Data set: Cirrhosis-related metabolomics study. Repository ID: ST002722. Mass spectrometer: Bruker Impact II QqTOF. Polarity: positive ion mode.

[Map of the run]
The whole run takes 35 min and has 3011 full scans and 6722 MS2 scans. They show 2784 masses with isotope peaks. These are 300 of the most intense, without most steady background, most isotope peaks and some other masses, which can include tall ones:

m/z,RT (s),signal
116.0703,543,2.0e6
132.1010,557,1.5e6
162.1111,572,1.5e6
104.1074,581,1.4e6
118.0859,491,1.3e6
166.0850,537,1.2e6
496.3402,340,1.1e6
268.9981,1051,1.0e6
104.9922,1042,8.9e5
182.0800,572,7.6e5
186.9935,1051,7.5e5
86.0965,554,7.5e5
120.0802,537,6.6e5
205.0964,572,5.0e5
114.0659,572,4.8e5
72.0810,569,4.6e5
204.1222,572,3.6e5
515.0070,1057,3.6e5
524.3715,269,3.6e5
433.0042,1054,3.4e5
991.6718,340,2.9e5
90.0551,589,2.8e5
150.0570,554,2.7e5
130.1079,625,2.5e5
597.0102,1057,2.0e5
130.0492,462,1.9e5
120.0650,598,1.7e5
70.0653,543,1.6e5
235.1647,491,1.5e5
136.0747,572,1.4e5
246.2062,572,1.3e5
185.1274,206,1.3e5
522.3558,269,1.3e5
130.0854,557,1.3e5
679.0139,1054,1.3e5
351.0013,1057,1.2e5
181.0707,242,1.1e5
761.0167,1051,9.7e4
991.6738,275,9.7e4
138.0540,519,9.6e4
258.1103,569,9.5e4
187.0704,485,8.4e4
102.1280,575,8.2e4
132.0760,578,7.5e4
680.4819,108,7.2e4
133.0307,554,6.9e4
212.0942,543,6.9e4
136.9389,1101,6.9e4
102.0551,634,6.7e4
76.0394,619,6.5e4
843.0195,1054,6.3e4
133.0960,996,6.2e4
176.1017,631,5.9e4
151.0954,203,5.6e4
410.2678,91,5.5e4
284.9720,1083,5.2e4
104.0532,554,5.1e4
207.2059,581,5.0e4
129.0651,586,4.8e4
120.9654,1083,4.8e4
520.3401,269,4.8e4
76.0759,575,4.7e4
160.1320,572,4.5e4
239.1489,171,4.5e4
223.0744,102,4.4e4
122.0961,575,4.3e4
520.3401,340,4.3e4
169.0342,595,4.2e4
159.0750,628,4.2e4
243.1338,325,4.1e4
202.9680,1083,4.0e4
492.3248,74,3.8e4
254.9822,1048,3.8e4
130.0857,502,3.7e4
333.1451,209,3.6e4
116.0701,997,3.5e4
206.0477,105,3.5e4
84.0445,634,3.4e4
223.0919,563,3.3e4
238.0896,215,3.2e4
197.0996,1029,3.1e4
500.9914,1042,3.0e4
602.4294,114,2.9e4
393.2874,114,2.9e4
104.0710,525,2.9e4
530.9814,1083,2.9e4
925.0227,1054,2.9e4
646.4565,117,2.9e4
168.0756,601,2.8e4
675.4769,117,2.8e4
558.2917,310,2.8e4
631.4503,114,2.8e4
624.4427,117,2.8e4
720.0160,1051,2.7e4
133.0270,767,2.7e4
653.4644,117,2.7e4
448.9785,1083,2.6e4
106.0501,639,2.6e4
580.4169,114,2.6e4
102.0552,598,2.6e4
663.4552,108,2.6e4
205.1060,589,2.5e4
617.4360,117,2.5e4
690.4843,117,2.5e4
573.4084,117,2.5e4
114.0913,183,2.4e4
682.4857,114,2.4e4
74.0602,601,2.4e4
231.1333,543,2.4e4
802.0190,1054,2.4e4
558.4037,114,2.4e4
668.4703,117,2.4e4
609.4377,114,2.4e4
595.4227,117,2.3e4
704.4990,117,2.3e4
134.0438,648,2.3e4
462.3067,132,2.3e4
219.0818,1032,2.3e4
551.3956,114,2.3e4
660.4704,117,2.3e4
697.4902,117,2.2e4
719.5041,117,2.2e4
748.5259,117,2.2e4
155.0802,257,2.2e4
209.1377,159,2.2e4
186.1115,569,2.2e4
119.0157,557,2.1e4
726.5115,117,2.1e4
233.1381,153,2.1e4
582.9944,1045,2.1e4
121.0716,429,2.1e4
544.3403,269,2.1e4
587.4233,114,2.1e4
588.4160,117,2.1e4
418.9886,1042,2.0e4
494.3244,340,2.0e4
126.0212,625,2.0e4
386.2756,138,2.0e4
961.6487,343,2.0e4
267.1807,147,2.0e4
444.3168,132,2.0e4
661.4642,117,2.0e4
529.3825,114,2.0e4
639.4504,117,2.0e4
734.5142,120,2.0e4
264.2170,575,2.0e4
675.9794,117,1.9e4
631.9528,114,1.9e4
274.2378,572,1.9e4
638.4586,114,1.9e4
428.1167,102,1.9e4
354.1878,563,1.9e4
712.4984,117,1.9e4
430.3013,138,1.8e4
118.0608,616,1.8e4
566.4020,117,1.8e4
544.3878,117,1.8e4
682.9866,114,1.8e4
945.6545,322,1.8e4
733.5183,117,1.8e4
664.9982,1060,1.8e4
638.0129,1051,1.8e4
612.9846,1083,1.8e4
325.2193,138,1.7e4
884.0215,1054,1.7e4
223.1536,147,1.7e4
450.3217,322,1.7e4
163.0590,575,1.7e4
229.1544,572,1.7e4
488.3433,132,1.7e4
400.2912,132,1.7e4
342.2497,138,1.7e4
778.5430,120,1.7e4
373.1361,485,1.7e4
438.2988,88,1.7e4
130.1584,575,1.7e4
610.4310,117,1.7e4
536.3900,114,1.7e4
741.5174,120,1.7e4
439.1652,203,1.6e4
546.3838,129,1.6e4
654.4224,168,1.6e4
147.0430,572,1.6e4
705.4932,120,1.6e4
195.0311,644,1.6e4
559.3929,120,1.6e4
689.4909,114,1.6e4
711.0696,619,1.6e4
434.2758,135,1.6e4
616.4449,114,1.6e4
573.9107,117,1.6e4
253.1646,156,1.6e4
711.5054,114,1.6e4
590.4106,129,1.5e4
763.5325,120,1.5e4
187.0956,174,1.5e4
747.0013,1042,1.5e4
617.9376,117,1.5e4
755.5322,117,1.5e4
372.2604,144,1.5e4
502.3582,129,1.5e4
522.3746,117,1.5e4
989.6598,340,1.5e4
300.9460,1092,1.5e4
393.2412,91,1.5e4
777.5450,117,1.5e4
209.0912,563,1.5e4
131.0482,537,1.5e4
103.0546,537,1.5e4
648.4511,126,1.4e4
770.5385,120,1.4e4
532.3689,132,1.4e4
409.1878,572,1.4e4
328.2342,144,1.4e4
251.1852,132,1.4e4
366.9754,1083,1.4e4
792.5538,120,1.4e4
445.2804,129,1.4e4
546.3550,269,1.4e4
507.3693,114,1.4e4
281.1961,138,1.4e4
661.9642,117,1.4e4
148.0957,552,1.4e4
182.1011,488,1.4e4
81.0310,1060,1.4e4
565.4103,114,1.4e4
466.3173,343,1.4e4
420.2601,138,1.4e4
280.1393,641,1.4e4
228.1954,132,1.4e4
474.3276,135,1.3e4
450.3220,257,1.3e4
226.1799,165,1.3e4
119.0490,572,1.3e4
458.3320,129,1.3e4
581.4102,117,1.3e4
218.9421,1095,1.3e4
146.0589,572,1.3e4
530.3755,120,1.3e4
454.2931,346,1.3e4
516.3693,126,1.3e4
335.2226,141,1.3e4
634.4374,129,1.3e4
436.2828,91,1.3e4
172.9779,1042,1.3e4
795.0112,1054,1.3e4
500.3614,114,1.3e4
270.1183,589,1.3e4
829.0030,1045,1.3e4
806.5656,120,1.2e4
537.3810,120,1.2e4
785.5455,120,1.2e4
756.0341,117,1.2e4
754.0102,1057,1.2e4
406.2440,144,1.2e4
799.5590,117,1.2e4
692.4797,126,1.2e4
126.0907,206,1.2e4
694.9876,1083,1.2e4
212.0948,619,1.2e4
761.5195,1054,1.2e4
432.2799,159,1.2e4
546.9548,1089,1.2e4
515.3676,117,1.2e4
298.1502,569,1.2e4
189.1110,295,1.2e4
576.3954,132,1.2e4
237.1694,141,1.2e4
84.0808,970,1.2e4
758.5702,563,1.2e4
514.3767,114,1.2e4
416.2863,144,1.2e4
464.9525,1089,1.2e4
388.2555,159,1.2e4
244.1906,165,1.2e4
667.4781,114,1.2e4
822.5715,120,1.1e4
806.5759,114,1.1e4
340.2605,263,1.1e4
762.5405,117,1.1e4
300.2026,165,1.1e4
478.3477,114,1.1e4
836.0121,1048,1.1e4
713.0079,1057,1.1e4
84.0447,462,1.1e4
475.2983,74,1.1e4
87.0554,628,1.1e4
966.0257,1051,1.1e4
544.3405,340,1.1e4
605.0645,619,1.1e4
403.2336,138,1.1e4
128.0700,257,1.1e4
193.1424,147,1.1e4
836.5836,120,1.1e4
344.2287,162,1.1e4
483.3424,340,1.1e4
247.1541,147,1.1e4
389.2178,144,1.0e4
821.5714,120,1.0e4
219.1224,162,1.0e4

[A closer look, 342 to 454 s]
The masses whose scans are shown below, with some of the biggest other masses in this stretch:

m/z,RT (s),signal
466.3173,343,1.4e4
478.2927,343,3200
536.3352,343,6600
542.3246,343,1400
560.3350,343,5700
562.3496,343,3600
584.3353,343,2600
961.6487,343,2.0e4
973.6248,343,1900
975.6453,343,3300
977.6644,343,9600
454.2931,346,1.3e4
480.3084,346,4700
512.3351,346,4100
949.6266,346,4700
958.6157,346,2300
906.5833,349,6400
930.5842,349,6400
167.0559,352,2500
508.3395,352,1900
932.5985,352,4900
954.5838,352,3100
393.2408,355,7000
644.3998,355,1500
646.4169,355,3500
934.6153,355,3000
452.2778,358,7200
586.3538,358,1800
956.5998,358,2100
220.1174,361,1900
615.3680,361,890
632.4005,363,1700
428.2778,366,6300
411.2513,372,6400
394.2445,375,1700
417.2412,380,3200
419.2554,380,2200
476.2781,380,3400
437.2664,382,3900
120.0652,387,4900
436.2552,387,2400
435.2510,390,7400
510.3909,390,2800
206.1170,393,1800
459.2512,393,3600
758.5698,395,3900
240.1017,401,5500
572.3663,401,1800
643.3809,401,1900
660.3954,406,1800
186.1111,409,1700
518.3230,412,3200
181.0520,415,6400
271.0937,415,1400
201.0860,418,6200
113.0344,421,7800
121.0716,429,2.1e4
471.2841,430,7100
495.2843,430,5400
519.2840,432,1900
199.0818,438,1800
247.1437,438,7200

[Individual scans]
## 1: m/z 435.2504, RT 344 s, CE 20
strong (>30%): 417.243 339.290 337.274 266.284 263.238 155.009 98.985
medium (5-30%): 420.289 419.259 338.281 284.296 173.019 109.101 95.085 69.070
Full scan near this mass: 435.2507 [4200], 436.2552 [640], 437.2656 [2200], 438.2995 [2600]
Tentatively the lipid LPA 18:2 (C21H39O7P, [M+H]+).
Annotated peaks:
- m/z 417.243 C21H38O6P+ (loss of H2O)
- m/z 339.290 C21H39O3+ (loss of HO4P)
- m/z 337.274 C21H37O3+ (loss of H3PO4)
- m/z 263.238 C18H31O+ (loss of C3H9O6P)
- m/z 173.019 C3H10O6P+
- m/z 155.009 C3H8O5P+
- m/z 109.101 C8H13+
- m/z 98.985 H4O4P+
- m/z 95.085 C7H11+
- m/z 69.070 C5H9+

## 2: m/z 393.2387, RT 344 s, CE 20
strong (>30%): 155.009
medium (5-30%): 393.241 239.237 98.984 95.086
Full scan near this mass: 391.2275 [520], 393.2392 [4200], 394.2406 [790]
Composition C19H38O6P+; not identified further. A better scan would help confirm this.
Ranked candidates for C19H37O6P [M+H]+:
- CPA(16:0/0:0), CCCCCCCCCCCCCCCC(=O)OCC1COP(=O)(O)O1: 0.44
- other: 0.56
Annotated peaks:
- m/z 393.241 precursor
- m/z 239.237 C16H31O+ (loss of C3H7O5P)
- m/z 155.009 C3H8O5P+
- m/z 98.984 H4O4P+
- m/z 95.086 C7H11+

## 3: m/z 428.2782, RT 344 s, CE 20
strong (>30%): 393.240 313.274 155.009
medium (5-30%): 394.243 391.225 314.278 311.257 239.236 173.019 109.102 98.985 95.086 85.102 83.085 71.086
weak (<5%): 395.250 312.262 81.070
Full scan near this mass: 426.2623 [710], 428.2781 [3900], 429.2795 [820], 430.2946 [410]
Tentative composition C19H43NO7P+. Another ion of the same compound would help confirm this.
Annotated peaks:
- m/z 393.240 C19H38O6P+ (loss of H2O + NH3)
- m/z 239.236 C16H31O+
- m/z 173.019 C3H10O6P+
- m/z 155.009 C3H8O5P+
- m/z 109.102 C8H13+
- m/z 98.985 H4O4P+
- m/z 95.086 C7H11+
- m/z 85.102 C6H13+
- m/z 83.085 C6H11+
- m/z 81.070 C6H9+
- m/z 71.086 C5H11+

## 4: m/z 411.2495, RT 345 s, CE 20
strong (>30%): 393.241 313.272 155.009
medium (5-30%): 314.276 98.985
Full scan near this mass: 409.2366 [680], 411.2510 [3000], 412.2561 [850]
Probably LPA 16:0, C19H39O7P, as [M+H]+.
Annotated peaks:
- m/z 393.241 C19H38O6P+ (loss of H2O)
- m/z 313.272 C19H37O3+ (loss of H3PO4)
- m/z 155.009 C3H8O5P+
- m/z 98.985 H4O4P+

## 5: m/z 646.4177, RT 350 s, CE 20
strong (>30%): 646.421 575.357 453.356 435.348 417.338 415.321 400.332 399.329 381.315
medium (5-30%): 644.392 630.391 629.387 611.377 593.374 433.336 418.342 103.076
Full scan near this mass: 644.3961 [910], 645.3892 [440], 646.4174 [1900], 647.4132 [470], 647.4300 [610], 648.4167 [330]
Ion C33H60NO11+, likely [M+NH4]+ of C33H56O11; structure open.
Annotated peaks:
- m/z 646.421 precursor
- m/z 630.391 C32H56NO11+ (loss of CH4)
- m/z 629.387 C33H57O11+ (loss of NH3)
- m/z 611.377 C33H55O10+ (loss of H2O + NH3)
- m/z 593.374 C33H53O9+ (loss of 2 H2O + NH3)
- m/z 575.357 C33H51O8+
- m/z 453.356 C27H49O5+ (loss of C6H11NO6)
- m/z 435.348 C27H47O4+
- m/z 417.338 C27H45O3+
- m/z 103.076 C5H11O2+

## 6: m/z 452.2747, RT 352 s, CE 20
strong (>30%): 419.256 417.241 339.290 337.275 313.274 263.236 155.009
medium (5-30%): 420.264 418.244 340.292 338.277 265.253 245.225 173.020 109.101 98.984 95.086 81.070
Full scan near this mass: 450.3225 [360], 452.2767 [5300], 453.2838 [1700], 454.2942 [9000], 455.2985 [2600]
Composition C21H43NO7P+; not identified further. Another ion of the same compound would help confirm this.
Annotated peaks:
- m/z 417.241 C21H38O6P+ (loss of H2O + NH3)
- m/z 313.274 C19H37O3+ (loss of C2H6NO4P)
- m/z 265.253 C18H33O+ (loss of C3H10NO6P)
- m/z 263.236 C18H31O+
- m/z 245.225 C18H29+
- m/z 173.020 C3H10O6P+
- m/z 155.009 C3H8O5P+
- m/z 109.101 C8H13+
- m/z 98.984 H4O4P+
- m/z 95.086 C7H11+
- m/z 81.070 C6H9+

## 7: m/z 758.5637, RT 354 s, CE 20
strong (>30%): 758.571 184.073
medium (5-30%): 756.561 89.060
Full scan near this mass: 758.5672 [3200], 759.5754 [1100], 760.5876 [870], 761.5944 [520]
Ion C42H81NO8P+, likely [M+H]+ of C42H80NO8P; structure open.
Annotated peaks:
- m/z 758.571 precursor
- m/z 184.073 C5H15NO4P+

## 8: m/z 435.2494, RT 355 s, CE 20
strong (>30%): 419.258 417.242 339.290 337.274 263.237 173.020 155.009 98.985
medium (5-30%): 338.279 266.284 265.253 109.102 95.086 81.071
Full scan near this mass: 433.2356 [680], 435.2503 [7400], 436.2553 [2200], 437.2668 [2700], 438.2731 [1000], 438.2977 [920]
Tentatively the lipid LPA 18:2 (C21H39O7P, [M+H]+).
Annotated peaks:
- m/z 417.242 C21H38O6P+ (loss of H2O)
- m/z 339.290 C21H39O3+ (loss of HO4P)
- m/z 337.274 C21H37O3+ (loss of H3PO4)
- m/z 265.253 C18H33O+ (loss of C3H7O6P)
- m/z 263.237 C18H31O+ (loss of C3H9O6P)
- m/z 173.020 C3H10O6P+
- m/z 155.009 C3H8O5P+
- m/z 109.102 C8H13+
- m/z 98.985 H4O4P+
- m/z 95.086 C7H11+
- m/z 81.071 C6H9+

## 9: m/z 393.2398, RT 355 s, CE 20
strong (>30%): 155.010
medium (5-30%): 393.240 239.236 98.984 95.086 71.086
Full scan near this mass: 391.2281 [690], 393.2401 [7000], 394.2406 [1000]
Composition C19H38O6P+; not identified further.
Ranked candidates for C19H37O6P [M+H]+:
- CPA(16:0/0:0), CCCCCCCCCCCCCCCC(=O)OCC1COP(=O)(O)O1: 0.46
- other: 0.54
Annotated peaks:
- m/z 393.240 precursor
- m/z 239.236 C16H31O+ (loss of C3H7O5P)
- m/z 155.010 C3H8O5P+
- m/z 98.984 H4O4P+
- m/z 95.086 C7H11+
- m/z 71.086 C5H11+

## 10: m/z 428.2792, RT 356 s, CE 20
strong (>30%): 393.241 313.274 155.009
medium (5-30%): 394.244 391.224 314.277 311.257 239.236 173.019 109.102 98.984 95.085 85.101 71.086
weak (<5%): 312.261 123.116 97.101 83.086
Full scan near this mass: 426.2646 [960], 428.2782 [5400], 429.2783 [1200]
Comes out with scan 4, and together they fit one molecule, C19H39O7P, as [M+H]+ there and [M+NH4]+ here. The ion is then C19H43NO7P+.
Annotated peaks:
- m/z 393.241 C19H38O6P+ (loss of H2O + NH3)
- m/z 239.236 C16H31O+
- m/z 173.019 C3H10O6P+
- m/z 155.009 C3H8O5P+
- m/z 123.116 C9H15+
- m/z 109.102 C8H13+
- m/z 98.984 H4O4P+
- m/z 97.101 C7H13+
- m/z 95.085 C7H11+
- m/z 85.101 C6H13+
- m/z 83.086 C6H11+
- m/z 71.086 C5H11+

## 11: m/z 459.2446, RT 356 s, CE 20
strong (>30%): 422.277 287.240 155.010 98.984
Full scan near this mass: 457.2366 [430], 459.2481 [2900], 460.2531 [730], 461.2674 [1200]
Tentative composition C21H41NaO7P+. Another ion of the same compound would help confirm this.
Annotated peaks:
- m/z 287.240 C20H31O+

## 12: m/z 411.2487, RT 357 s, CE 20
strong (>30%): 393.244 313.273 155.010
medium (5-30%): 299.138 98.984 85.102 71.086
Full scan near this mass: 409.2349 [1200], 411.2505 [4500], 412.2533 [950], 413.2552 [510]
Probably LPA 16:0, C19H39O7P, as [M+H]+.
Annotated peaks:
- m/z 393.244 C19H38O6P+ (loss of H2O)
- m/z 313.273 C19H37O3+ (loss of H3PO4)
- m/z 155.010 C3H8O5P+
- m/z 98.984 H4O4P+
- m/z 85.102 C6H13+
- m/z 71.086 C5H11+

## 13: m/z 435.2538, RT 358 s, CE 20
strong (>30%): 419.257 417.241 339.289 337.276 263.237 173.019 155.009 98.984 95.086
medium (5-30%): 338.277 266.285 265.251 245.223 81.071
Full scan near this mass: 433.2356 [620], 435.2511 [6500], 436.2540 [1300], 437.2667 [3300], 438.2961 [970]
Tentatively the lipid LPA 18:2 (C21H39O7P, [M+H]+).
Annotated peaks:
- m/z 417.241 C21H38O6P+ (loss of H2O)
- m/z 339.289 C21H39O3+ (loss of HO4P)
- m/z 337.276 C21H37O3+ (loss of H3PO4)
- m/z 265.251 C18H33O+ (loss of C3H7O6P)
- m/z 263.237 C18H31O+ (loss of C3H9O6P)
- m/z 173.019 C3H10O6P+
- m/z 155.009 C3H8O5P+
- m/z 98.984 H4O4P+
- m/z 95.086 C7H11+
- m/z 81.071 C6H9+

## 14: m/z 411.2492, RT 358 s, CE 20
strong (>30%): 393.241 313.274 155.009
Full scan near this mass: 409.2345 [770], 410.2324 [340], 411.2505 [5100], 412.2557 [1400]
Probably LPA 16:0, C19H39O7P, as [M+H]+.
Annotated peaks:
- m/z 393.241 C19H38O6P+ (loss of H2O)
- m/z 313.274 C19H37O3+ (loss of H3PO4)
- m/z 155.009 C3H8O5P+

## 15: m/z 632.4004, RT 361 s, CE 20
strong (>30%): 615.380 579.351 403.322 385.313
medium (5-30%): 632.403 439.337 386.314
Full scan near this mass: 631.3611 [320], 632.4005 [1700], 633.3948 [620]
Composition C32H58NO11+; not identified further. Another ion of the same compound would help confirm this.
Annotated peaks:
- m/z 632.403 precursor
- m/z 615.380 C32H55O11+ (loss of NH3)
- m/z 579.351 C32H51O9+ (loss of 2 H2O + NH3)
- m/z 439.337 C26H47O5+ (loss of C6H11NO6)
- m/z 403.322 C26H43O3+

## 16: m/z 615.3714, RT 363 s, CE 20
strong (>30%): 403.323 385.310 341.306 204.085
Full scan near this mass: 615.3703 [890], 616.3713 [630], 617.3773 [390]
Ion C32H55O11+, likely [M+H]+ of C32H54O11; structure open. A better scan would help confirm this.
Annotated peaks:
- m/z 403.323 C26H43O3+
- m/z 385.310 C26H41O2+
- m/z 341.306 C21H41O3+

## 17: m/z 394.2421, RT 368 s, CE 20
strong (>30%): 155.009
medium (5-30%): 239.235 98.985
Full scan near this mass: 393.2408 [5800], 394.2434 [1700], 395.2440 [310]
Composition C19H38O6P+; not identified further. The selected precursor is its M+1 isotope peak.

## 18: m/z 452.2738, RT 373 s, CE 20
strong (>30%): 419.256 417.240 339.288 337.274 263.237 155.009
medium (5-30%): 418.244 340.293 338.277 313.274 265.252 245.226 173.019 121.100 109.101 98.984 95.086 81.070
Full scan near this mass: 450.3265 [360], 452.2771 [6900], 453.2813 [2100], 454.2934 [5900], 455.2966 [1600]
Tentative composition C21H43NO7P+.
Annotated peaks:
- m/z 417.240 C21H38O6P+ (loss of H2O + NH3)
- m/z 313.274 C19H37O3+ (loss of C2H6NO4P)
- m/z 265.252 C18H33O+ (loss of C3H10NO6P)
- m/z 263.237 C18H31O+
- m/z 245.226 C18H29+
- m/z 173.019 C3H10O6P+
- m/z 155.009 C3H8O5P+
- m/z 121.100 C9H13+
- m/z 109.101 C8H13+
- m/z 98.984 H4O4P+
- m/z 95.086 C7H11+
- m/z 81.070 C6H9+

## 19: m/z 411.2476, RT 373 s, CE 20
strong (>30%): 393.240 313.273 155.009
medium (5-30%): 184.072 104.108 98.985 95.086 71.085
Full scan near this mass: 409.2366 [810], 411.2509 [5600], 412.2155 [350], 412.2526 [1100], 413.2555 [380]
Tentatively the lipid LPA 16:0 (C19H39O7P, [M+H]+).
Annotated peaks:
- m/z 393.240 C19H38O6P+ (loss of H2O)
- m/z 313.273 C19H37O3+ (loss of H3PO4)
- m/z 155.009 C3H8O5P+
- m/z 98.985 H4O4P+
- m/z 95.086 C7H11+
- m/z 71.085 C5H11+

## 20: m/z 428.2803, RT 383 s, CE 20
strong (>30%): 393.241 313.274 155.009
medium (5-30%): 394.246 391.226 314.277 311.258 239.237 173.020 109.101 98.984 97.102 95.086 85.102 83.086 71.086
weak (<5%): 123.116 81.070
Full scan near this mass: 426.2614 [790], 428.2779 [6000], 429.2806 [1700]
This mass peaks at the same time as that of scan 4, and the two masses fit one molecule, C19H39O7P, as [M+H]+ there and [M+NH4]+ here. The ion is then C19H43NO7P+.
Annotated peaks:
- m/z 393.241 C19H38O6P+ (loss of H2O + NH3)
- m/z 239.237 C16H31O+
- m/z 173.020 C3H10O6P+
- m/z 155.009 C3H8O5P+
- m/z 123.116 C9H15+
- m/z 109.101 C8H13+
- m/z 98.984 H4O4P+
- m/z 97.102 C7H13+
- m/z 95.086 C7H11+
- m/z 85.102 C6H13+
- m/z 83.086 C6H11+
- m/z 81.070 C6H9+
- m/z 71.086 C5H11+

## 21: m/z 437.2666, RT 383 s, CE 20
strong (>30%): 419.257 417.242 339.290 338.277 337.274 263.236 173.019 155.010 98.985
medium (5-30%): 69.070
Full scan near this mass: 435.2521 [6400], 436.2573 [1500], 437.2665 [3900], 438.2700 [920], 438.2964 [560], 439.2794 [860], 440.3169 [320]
Tentatively the lipid LPA 18:1 (C21H41O7P, [M+H]+).
Annotated peaks:
- m/z 419.257 C21H40O6P+ (loss of H2O)
- m/z 339.290 C21H39O3+ (loss of H3PO4)
- m/z 337.274 C21H37O3+
- m/z 263.236 C18H31O+
- m/z 173.019 C3H10O6P+
- m/z 155.010 C3H8O5P+
- m/z 98.985 H4O4P+
- m/z 69.070 C5H9+

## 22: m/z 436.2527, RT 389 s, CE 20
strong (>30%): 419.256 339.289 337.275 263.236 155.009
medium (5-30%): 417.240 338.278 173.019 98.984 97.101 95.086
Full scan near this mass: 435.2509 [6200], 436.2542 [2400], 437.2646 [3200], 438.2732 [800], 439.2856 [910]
Probably LPA 18:2, C21H39O7P, as [M+H]+. The selected precursor is its M+1 isotope peak.

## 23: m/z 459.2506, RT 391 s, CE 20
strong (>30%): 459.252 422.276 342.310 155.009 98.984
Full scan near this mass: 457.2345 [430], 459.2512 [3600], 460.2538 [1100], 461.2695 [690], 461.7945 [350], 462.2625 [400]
Tentative composition C21H41NaO7P+. Another ion of the same compound would help confirm this.

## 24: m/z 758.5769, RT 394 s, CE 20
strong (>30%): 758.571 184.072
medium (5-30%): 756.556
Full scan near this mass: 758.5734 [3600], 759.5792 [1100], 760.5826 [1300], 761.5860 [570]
Ion C42H81NO8P+, likely [M+H]+ of C42H80NO8P; structure open.
Annotated peaks:
- m/z 758.571 precursor
- m/z 184.072 C5H15NO4P+

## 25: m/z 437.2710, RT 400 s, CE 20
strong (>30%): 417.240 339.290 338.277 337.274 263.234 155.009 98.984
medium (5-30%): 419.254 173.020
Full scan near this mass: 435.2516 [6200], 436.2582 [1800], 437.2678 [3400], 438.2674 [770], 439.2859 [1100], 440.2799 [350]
Ion C21H42O7P+, likely [M+H]+ of C21H41O7P; structure open. Class: Glycerophospholipids.
Annotated peaks:
- m/z 419.254 C21H40O6P+ (loss of H2O)
- m/z 339.290 C21H39O3+ (loss of H3PO4)
- m/z 337.274 C21H37O3+
- m/z 263.234 C18H31O+
- m/z 173.020 C3H10O6P+
- m/z 155.009 C3H8O5P+
- m/z 98.984 H4O4P+

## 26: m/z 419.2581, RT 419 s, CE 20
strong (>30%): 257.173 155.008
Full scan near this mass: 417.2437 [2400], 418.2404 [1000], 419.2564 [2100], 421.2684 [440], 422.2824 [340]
This mass peaks at the same time as that of scan 21, and together they fit one molecule, C21H41O7P, as [M+H]+ there and [M+H-H2O]+ here. So this ion is probably C21H40O6P+.

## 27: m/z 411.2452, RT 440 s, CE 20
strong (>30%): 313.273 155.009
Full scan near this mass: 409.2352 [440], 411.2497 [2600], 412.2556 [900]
Probably LPA 16:0, C19H39O7P, as [M+H]+.
Annotated peaks:
- m/z 313.273 C19H37O3+ (loss of H3PO4)
- m/z 155.009 C3H8O5P+

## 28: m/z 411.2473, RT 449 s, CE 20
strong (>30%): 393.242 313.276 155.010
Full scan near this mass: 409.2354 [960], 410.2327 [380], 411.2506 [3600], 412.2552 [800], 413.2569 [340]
Probably LPA 16:0, C19H39O7P, as [M+H]+.
Annotated peaks:
- m/z 393.242 C19H38O6P+ (loss of H2O)
- m/z 313.276 C19H37O3+ (loss of H3PO4)
- m/z 155.010 C3H8O5P+

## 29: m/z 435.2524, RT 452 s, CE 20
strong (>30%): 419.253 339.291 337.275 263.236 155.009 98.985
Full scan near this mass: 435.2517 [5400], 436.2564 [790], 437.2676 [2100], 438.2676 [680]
Probably LPA 18:2, C21H39O7P, as [M+H]+.
Annotated peaks:
- m/z 339.291 C21H39O3+ (loss of HO4P)
- m/z 337.275 C21H37O3+ (loss of H3PO4)
- m/z 263.236 C18H31O+ (loss of C3H9O6P)
- m/z 155.009 C3H8O5P+
- m/z 98.985 H4O4P+

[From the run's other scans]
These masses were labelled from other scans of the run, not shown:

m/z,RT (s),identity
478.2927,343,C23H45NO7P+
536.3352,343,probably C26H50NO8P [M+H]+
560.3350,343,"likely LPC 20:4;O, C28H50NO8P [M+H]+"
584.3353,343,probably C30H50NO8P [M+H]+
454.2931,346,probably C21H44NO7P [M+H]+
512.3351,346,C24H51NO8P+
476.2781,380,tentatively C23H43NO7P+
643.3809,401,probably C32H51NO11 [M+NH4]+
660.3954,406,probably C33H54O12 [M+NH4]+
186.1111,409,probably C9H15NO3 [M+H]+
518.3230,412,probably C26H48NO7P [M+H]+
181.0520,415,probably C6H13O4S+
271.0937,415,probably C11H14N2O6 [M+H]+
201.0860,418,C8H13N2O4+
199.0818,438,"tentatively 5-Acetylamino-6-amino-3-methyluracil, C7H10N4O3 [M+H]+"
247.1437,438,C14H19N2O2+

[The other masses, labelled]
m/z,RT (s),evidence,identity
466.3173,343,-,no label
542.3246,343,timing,probably [M+H-H2O]+ of the molecule that gives 560.3350 (likely LPC 20:4;O)
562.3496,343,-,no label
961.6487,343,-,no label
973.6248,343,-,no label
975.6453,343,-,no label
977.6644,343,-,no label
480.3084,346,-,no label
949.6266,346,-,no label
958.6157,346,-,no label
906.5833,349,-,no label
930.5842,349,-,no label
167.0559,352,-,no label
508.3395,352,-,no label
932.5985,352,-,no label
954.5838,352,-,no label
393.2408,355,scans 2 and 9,probably C19H38O6P+
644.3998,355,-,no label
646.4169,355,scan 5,probably C33H56O11 [M+NH4]+
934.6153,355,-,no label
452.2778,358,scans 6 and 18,probably C21H43NO7P+
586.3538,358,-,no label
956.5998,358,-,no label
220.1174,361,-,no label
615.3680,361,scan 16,probably C32H54O11 [M+H]+
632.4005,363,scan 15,probably C32H58NO11+
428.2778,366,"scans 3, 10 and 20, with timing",probably [M+NH4]+ of the molecule that gives 411.2513 (likely LPA 16:0)
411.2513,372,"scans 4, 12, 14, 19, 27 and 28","likely LPA 16:0, C19H39O7P [M+H]+"
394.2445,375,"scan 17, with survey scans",probably an isotope peak of 393.2408
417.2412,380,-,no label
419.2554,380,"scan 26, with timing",probably [M+H-H2O]+ of the molecule that gives 437.2664 (tentatively LPA 18:1)
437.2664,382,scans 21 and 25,"tentatively LPA 18:1, C21H41O7P [M+H]+"
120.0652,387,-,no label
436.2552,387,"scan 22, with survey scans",probably an isotope peak of 435.2510
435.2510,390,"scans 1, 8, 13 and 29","likely LPA 18:2, C21H39O7P [M+H]+"
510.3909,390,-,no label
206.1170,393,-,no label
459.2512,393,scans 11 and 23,tentatively C21H41NaO7P+
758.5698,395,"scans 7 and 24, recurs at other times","probably C42H80NO8P [M+H]+ (perhaps background, or a peak's tail)"
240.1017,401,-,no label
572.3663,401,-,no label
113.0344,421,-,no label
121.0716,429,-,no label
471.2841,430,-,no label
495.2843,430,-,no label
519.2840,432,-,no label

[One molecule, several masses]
- At 343 s, 2 masses probably come from one molecule, likely LPC 20:4;O (C28H50NO8P): 560.3350 [M+H]+ and 542.3246 [M+H-H2O]+.
- At 372 s, 2 masses probably come from one molecule, likely LPA 16:0 (C19H39O7P): 411.2513 [M+H]+ and 428.2778 [M+NH4]+.
- At 382 s, 2 masses probably come from one molecule, tentatively LPA 18:1 (C21H41O7P): 437.2664 [M+H]+ and 419.2554 [M+H-H2O]+.